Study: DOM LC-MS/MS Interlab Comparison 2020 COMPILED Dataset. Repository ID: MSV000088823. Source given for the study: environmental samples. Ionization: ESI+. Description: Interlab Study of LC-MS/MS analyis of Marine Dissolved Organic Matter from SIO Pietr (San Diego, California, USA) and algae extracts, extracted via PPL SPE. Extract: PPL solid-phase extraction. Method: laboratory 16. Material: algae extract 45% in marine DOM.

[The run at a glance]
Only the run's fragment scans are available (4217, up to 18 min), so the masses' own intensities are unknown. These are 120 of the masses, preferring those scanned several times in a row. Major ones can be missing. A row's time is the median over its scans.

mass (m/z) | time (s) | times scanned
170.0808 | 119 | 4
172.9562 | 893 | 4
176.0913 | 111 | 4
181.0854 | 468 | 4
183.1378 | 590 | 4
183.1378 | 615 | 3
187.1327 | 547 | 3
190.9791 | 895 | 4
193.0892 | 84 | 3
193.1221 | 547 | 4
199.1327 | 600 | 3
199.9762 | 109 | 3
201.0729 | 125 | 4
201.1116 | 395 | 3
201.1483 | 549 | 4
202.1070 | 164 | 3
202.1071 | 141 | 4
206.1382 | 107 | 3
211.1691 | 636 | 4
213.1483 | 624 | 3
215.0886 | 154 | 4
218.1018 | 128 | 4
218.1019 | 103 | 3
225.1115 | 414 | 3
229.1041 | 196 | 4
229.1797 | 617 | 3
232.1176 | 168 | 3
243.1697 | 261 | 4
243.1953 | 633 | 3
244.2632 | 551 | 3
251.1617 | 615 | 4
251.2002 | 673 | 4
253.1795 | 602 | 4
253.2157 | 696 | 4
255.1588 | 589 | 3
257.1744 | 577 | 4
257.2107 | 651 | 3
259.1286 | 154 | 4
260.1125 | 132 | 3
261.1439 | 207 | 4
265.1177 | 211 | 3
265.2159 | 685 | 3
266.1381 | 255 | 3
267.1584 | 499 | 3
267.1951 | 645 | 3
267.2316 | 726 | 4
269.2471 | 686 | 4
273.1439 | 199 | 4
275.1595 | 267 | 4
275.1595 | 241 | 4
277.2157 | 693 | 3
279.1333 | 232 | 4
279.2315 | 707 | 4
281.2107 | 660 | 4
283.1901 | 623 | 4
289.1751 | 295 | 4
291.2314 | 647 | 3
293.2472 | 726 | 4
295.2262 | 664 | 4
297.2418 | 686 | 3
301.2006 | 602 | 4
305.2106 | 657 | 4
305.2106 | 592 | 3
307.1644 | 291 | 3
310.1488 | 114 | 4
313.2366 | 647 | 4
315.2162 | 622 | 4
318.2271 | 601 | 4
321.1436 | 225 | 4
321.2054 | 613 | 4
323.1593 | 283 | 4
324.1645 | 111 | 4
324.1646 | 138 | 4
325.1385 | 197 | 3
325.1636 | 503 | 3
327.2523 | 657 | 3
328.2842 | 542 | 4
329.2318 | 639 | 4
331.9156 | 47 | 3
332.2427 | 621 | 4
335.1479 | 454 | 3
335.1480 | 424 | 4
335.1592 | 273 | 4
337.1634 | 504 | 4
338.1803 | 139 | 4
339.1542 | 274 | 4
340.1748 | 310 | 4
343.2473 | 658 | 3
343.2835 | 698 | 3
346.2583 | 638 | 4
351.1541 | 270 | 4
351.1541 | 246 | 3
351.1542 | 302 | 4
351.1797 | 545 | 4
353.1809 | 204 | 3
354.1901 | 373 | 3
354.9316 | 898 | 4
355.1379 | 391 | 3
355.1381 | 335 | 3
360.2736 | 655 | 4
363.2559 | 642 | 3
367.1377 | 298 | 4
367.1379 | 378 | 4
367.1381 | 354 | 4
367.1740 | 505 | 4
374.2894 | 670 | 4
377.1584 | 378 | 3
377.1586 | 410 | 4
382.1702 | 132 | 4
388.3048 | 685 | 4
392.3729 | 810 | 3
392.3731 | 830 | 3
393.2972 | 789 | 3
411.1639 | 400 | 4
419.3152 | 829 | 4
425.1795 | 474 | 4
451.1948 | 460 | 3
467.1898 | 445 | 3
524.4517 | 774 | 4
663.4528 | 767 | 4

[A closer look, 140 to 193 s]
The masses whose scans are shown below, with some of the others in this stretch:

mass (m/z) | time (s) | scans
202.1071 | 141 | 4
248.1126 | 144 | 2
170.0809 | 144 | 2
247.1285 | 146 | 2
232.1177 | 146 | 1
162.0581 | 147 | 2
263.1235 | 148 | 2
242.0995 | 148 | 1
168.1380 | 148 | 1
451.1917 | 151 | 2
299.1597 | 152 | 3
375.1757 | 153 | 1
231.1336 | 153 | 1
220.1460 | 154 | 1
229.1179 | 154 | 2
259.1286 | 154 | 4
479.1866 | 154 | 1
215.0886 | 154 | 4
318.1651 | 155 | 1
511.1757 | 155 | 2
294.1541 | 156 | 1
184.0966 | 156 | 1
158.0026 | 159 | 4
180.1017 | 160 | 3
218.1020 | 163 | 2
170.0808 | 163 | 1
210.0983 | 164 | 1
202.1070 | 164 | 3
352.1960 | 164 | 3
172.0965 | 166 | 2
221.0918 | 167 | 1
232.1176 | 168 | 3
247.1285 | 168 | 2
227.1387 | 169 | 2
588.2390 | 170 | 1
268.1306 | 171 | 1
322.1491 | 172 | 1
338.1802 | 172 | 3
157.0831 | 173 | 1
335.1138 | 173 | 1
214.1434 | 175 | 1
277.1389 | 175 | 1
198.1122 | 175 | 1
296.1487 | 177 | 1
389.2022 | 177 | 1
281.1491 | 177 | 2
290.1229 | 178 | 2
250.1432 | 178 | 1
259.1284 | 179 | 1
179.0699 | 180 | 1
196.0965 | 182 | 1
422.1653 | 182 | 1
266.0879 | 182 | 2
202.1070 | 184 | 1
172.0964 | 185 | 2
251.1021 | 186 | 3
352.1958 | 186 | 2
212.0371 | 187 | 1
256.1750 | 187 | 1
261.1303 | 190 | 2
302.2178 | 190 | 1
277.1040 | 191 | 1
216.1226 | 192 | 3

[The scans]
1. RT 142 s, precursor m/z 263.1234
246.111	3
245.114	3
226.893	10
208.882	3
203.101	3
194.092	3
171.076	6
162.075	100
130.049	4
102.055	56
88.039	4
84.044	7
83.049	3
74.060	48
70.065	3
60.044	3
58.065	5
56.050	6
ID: Likely formula C10H18N2O6 ([M+H]+, ion C10H19N2O6+). Confidence 0.98.

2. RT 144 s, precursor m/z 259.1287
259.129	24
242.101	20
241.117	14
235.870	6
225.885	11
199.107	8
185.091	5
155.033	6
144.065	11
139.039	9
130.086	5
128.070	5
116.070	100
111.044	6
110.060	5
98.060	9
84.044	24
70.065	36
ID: Likely formula C11H18N2O5 ([M+H]+, ion C11H19N2O5+). Confidence 0.96. Likely class: Carboxylic acids and derivatives.

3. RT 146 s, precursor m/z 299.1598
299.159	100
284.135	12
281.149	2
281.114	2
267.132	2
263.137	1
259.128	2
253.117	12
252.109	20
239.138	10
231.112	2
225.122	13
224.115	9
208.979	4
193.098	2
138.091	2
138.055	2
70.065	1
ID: Likely formula C14H22N2O5 ([M+H]+, ion C14H23N2O5+). Confidence 0.95. Likely class: Carboxylic acids and derivatives.

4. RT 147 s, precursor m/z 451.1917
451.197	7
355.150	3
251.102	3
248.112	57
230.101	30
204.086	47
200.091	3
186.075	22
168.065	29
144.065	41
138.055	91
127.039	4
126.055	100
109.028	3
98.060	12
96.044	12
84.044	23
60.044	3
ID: Mass differences fit C8H13NO5 to 248.112. Ion formula probably C18H31N2O11+. Confidence 0.69.

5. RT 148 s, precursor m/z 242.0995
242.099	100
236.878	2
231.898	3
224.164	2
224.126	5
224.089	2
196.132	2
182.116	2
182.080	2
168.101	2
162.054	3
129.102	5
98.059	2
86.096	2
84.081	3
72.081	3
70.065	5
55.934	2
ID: Likely formula C9H17NO5 ([M+Na]+, ion C9H17NNaO5+). Confidence 0.92. Likely class: Organooxygen compounds. Another ion of the same compound would help confirm this.

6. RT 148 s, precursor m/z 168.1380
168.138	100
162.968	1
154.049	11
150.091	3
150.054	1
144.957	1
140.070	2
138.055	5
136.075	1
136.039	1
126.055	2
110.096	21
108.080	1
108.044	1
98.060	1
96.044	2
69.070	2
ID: Ion formula probably C10H18NO+. Confidence 0.73.

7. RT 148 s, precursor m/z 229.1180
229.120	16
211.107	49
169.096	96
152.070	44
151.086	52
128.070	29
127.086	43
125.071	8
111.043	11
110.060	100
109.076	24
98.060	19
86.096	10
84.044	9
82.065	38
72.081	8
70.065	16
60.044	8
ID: Ion formula C10H17N2O4+; adduct and structure open. Confidence 1.00.
Structure candidates for C10H18N2O5 [M+H-H2O]+, most likely first:
  0.05 CC(=O)NC1C(O)OC(C)C(O)C1NC(C)=O
  0.05 2,4-diacetamido-2,4,6-trideoxy-altrose, CC(=O)NC1C(C)OC(O)C(NC(C)=O)C1O
  0.90 not listed

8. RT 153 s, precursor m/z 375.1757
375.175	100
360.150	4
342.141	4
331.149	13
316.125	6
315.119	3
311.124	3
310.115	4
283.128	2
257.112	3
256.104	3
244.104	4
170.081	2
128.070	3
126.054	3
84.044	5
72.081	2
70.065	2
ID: Likely formula C16H26N2O8 ([M+H]+, ion C16H27N2O8+). Confidence 0.90.

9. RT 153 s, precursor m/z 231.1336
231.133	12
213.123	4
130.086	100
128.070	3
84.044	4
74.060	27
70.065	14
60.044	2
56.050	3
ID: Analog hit: H-thr-pro-oh | CC(O)C(N)C(=O)N1CCCC1C(=O)O | [M+H]+ | delta +14.0157 | +CH2. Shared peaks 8, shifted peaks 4. Likely C10H18N2O4, observed as [M+H]+. Suggests one more CH2 (methylated form or homolog). Treat the relationship as a lead only.

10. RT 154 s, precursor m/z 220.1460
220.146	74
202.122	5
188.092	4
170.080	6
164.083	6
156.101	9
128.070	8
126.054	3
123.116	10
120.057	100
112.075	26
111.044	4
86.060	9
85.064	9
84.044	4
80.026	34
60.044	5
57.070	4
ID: Likely formula C11H22ClNO ([M+H]+, ion C11H23ClNO+). Confidence 0.83.
Structure candidates for C11H22ClNO [M+H]+, most likely first:
  0.21 CC1(C)CC(O)CC(C)(C)N1CCCl (in silico)
  0.79 not listed

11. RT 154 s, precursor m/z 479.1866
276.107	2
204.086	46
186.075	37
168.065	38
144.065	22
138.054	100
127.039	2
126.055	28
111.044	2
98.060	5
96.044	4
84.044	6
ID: [M+H-H2O]+ of C19H32N2O13; probably (NAG)(NAM)-None, CC(=O)NC1C(OC2C(CO)OC(O)C(NC(C)=O)C2OC(C)C(=O)O)OC(CO)C(O)C1O or a near isomer. Confidence 0.82. Likely class: Organooxygen compounds.
Structure candidates, most likely first:
  0.48 (NAG)(NAM)-None, CC(=O)NC1C(OC2C(CO)OC(O)C(NC(C)=O)C2OC(C)C(=O)O)OC(CO)C(O)C1O as [M+H-H2O]+
  0.07 (NAG)(anNAM)-None, CC(=O)NC1C(OC2C3COC(O3)C(NC(C)=O)C2OC(C)C(=O)O)OC(CO)C(O)C1O as [M+H]+
  0.07 beta-MurNAc-(1->4)-GlcpNAc, CC(=O)NC1C(O)OC(CO)C(OC2OC(CO)C(O)C(OC(C)C(=O)O)C2NC(C)=O)C1O as [M+H-H2O]+
  0.03 CC(=O)NC1C(OC(=O)C(C)OC2C(O)C(CO)OC(O)C2NC(C)=O)OC(CO)C(O)C1O as [M+H-H2O]+
  0.35 not listed

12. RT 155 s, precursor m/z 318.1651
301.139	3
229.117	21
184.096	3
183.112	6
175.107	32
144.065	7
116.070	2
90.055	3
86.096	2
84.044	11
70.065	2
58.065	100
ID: Likely formula C13H23N3O6 ([M+H]+, ion C13H24N3O6+). Confidence 0.98.

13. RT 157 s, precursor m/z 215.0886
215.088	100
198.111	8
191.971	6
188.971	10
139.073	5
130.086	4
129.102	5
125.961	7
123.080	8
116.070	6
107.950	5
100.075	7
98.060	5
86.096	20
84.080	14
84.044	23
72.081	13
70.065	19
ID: By mass alone: 98.060 C5H8NO+, 84.080 C5H10N+, 84.044 C4H6NO+, 72.081 C4H10N+, 70.065 C4H8N+. Possible markers: 84.080 (lysine or pipecolate immonium), 84.044 (glutamate or glutamine fragment), 70.065 (proline immonium). Formula: undetermined. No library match.

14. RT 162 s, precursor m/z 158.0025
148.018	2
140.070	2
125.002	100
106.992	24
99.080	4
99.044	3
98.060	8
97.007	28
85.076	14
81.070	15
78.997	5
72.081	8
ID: Formula: undetermined. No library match.

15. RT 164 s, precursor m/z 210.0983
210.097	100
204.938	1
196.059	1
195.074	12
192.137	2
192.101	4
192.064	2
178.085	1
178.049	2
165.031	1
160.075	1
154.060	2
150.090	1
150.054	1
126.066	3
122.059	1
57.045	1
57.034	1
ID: Likely formula C8H11N5O2 ([M+H]+, ion C8H12N5O2+). Confidence 0.94.

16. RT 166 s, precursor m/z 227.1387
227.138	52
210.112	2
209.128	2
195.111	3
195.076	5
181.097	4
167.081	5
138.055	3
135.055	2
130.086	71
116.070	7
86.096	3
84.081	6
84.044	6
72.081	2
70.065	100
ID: Likely formula C11H18N2O3 ([M+H]+, ion C11H19N2O3+). Confidence 0.96. Likely class: Carboxylic acids and derivatives.

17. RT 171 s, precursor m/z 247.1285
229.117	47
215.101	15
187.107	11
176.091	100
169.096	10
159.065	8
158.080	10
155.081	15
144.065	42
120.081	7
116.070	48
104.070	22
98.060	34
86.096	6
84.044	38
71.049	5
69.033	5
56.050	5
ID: Likely formula C10H18N2O5 ([M+H]+, ion C10H19N2O5+). Confidence 0.97.

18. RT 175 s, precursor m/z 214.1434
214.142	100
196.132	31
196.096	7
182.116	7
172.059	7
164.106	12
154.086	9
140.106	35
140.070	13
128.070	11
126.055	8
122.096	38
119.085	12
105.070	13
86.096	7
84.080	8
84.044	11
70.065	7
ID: Ion formula C11H20NO3+; adduct and structure open. Confidence 0.99.

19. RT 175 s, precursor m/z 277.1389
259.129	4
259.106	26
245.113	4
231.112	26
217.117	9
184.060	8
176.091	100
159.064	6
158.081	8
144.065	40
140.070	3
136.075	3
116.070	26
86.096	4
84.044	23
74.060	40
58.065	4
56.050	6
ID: Likely formula C11H20N2O6 ([M+H]+, ion C11H21N2O6+). Confidence 0.97. Likely class: Carboxylic acids and derivatives.
Structure candidates for C11H20N2O6 [M+H]+, most likely first:
  0.13 COC(=O)CCC(NC(=O)C(N)C(C)O)C(=O)OC (in silico)
  0.87 not listed

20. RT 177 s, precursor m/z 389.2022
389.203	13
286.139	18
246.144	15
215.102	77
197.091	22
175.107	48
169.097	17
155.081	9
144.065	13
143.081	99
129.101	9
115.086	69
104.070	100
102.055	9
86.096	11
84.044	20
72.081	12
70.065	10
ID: Likely formula C16H28N4O7 ([M+H]+, ion C16H29N4O7+). Confidence 0.90.

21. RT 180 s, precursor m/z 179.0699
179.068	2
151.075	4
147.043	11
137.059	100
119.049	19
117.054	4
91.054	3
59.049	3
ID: Ion formula C10H11O3+; adduct and structure open. Confidence 1.00.

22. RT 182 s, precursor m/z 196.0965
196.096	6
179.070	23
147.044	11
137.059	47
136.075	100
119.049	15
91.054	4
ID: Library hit: Tyrosine methyl ester; C10H13NO3; [M+H]+; COC(=O)C(N)Cc1ccc(O)cc1. Compound class: Carboxylic acids and derivatives.

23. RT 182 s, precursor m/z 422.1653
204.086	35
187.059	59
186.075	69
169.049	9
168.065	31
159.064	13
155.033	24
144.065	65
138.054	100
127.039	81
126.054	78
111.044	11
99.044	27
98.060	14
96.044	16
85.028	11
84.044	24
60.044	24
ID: Ion formula C17H28NO11+; adduct and structure open. Confidence 1.00. Likely class: Organooxygen compounds.

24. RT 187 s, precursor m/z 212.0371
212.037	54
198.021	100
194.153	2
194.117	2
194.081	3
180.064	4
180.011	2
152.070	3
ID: C9H10NO3S+ fits the precursor's mass; [M+H]+ of C9H9NO3S. Structure not assigned.

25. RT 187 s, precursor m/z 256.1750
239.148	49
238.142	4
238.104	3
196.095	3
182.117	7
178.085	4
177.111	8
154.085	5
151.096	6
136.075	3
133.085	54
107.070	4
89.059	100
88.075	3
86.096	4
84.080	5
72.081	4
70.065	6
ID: Mass differences fit NH3 to 239.148. [M+NH4]+ of C10H22O6, probably pentaethylene glycol, OCCOCCOCCOCCOCCO. Confidence 0.88. Likely class: Organooxygen compounds.
Structure candidates for C10H22O6 [M+NH4]+, most likely first:
  0.88 pentaethylene glycol, OCCOCCOCCOCCOCCO
  0.12 not listed

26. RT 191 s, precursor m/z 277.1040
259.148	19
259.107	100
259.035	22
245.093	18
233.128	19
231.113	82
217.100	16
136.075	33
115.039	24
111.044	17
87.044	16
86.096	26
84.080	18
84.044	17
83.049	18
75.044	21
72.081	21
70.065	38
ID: Comes out with scan 25, and the two masses fit one molecule, C10H22O6, as [M+NH4]+ there and [M+K]+ here. Going by this scan only: By mass alone: 136.075 C8H10NO+, 115.039 C5H7O3+, 86.096 C5H12N+, 72.081 C4H10N+, 70.065 C4H8N+. Possible markers: 136.075 (tyrosine immonium), 86.096 (leucine or isoleucine immonium), 70.065 (proline immonium). Formula: undetermined. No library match.

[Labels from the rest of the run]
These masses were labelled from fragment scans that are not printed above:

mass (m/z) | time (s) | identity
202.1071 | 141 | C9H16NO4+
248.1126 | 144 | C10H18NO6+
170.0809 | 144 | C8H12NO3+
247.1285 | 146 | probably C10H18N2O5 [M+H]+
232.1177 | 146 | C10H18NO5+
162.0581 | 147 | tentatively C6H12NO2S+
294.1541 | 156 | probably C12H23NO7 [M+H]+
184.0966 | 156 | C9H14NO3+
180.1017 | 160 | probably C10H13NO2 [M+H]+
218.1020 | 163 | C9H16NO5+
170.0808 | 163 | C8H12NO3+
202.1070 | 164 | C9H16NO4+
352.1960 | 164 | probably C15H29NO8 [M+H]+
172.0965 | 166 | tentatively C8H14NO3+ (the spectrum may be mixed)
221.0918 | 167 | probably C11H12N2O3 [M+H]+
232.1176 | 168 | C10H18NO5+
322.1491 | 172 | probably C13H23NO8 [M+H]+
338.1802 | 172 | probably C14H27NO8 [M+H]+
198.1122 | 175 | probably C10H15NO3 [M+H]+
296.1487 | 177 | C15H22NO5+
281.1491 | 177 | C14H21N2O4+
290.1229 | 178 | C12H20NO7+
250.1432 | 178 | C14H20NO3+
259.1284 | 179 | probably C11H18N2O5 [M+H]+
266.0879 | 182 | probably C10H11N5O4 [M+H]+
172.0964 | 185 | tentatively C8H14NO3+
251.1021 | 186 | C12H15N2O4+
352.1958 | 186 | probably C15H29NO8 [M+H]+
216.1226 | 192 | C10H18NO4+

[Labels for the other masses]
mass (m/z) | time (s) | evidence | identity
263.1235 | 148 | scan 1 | probably C10H18N2O6 [M+H]+
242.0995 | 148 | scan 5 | probably C9H17NO5 [M+Na]+
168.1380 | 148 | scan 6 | tentatively C10H18NO+
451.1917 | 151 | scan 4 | tentatively C18H31N2O11+
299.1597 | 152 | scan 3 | probably C14H22N2O5 [M+H]+
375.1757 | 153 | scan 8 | probably C16H26N2O8 [M+H]+
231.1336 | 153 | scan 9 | probably C10H18N2O4 [M+H]+
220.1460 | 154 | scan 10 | probably C11H22ClNO [M+H]+
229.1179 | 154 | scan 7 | C10H17N2O4+
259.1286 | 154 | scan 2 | probably C11H18N2O5 [M+H]+
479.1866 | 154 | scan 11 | likely (NAG)(NAM)-None or an isomer, C19H32N2O13 [M+H-H2O]+
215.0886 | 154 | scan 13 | not assigned
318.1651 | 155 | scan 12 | probably C13H23N3O6 [M+H]+
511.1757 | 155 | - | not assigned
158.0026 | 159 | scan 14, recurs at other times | not assigned (perhaps background, or a peak's tail)
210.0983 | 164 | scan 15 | probably C8H11N5O2 [M+H]+
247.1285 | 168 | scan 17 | probably C10H18N2O5 [M+H]+
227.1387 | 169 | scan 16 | probably C11H18N2O3 [M+H]+
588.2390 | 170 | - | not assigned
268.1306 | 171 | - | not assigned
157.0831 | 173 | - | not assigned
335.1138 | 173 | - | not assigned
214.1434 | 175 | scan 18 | C11H20NO3+
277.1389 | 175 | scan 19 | probably C11H20N2O6 [M+H]+
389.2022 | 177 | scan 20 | probably C16H28N4O7 [M+H]+
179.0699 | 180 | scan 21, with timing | probably [M+H-NH3]+ of the molecule that gives 196.0965 (putatively Tyrosine methyl ester)
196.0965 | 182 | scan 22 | putatively Tyrosine methyl ester, C10H13NO3 [M+H]+
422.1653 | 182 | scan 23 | C17H28NO11+
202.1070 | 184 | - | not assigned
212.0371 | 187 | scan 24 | probably C9H9NO3S [M+H]+
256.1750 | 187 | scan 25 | likely pentaethylene glycol, C10H22O6 [M+NH4]+, usually a lab contaminant
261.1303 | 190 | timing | probably [M+Na]+ of the molecule that gives 256.1750 (likely pentaethylene glycol), usually a lab contaminant
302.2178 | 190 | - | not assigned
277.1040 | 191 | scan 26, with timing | probably [M+K]+ of the molecule that gives 256.1750 (likely pentaethylene glycol), usually a lab contaminant

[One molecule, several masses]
- At 182 s, 2 masses probably come from one molecule, putatively Tyrosine methyl ester (C10H13NO3): 196.0965 [M+H]+ and 179.0699 [M+H-NH3]+.
- At 187 s, 3 masses probably come from one molecule, likely pentaethylene glycol (C10H22O6), usually a lab contaminant: 256.1750 [M+NH4]+, 261.1303 [M+Na]+ and 277.1040 [M+K]+.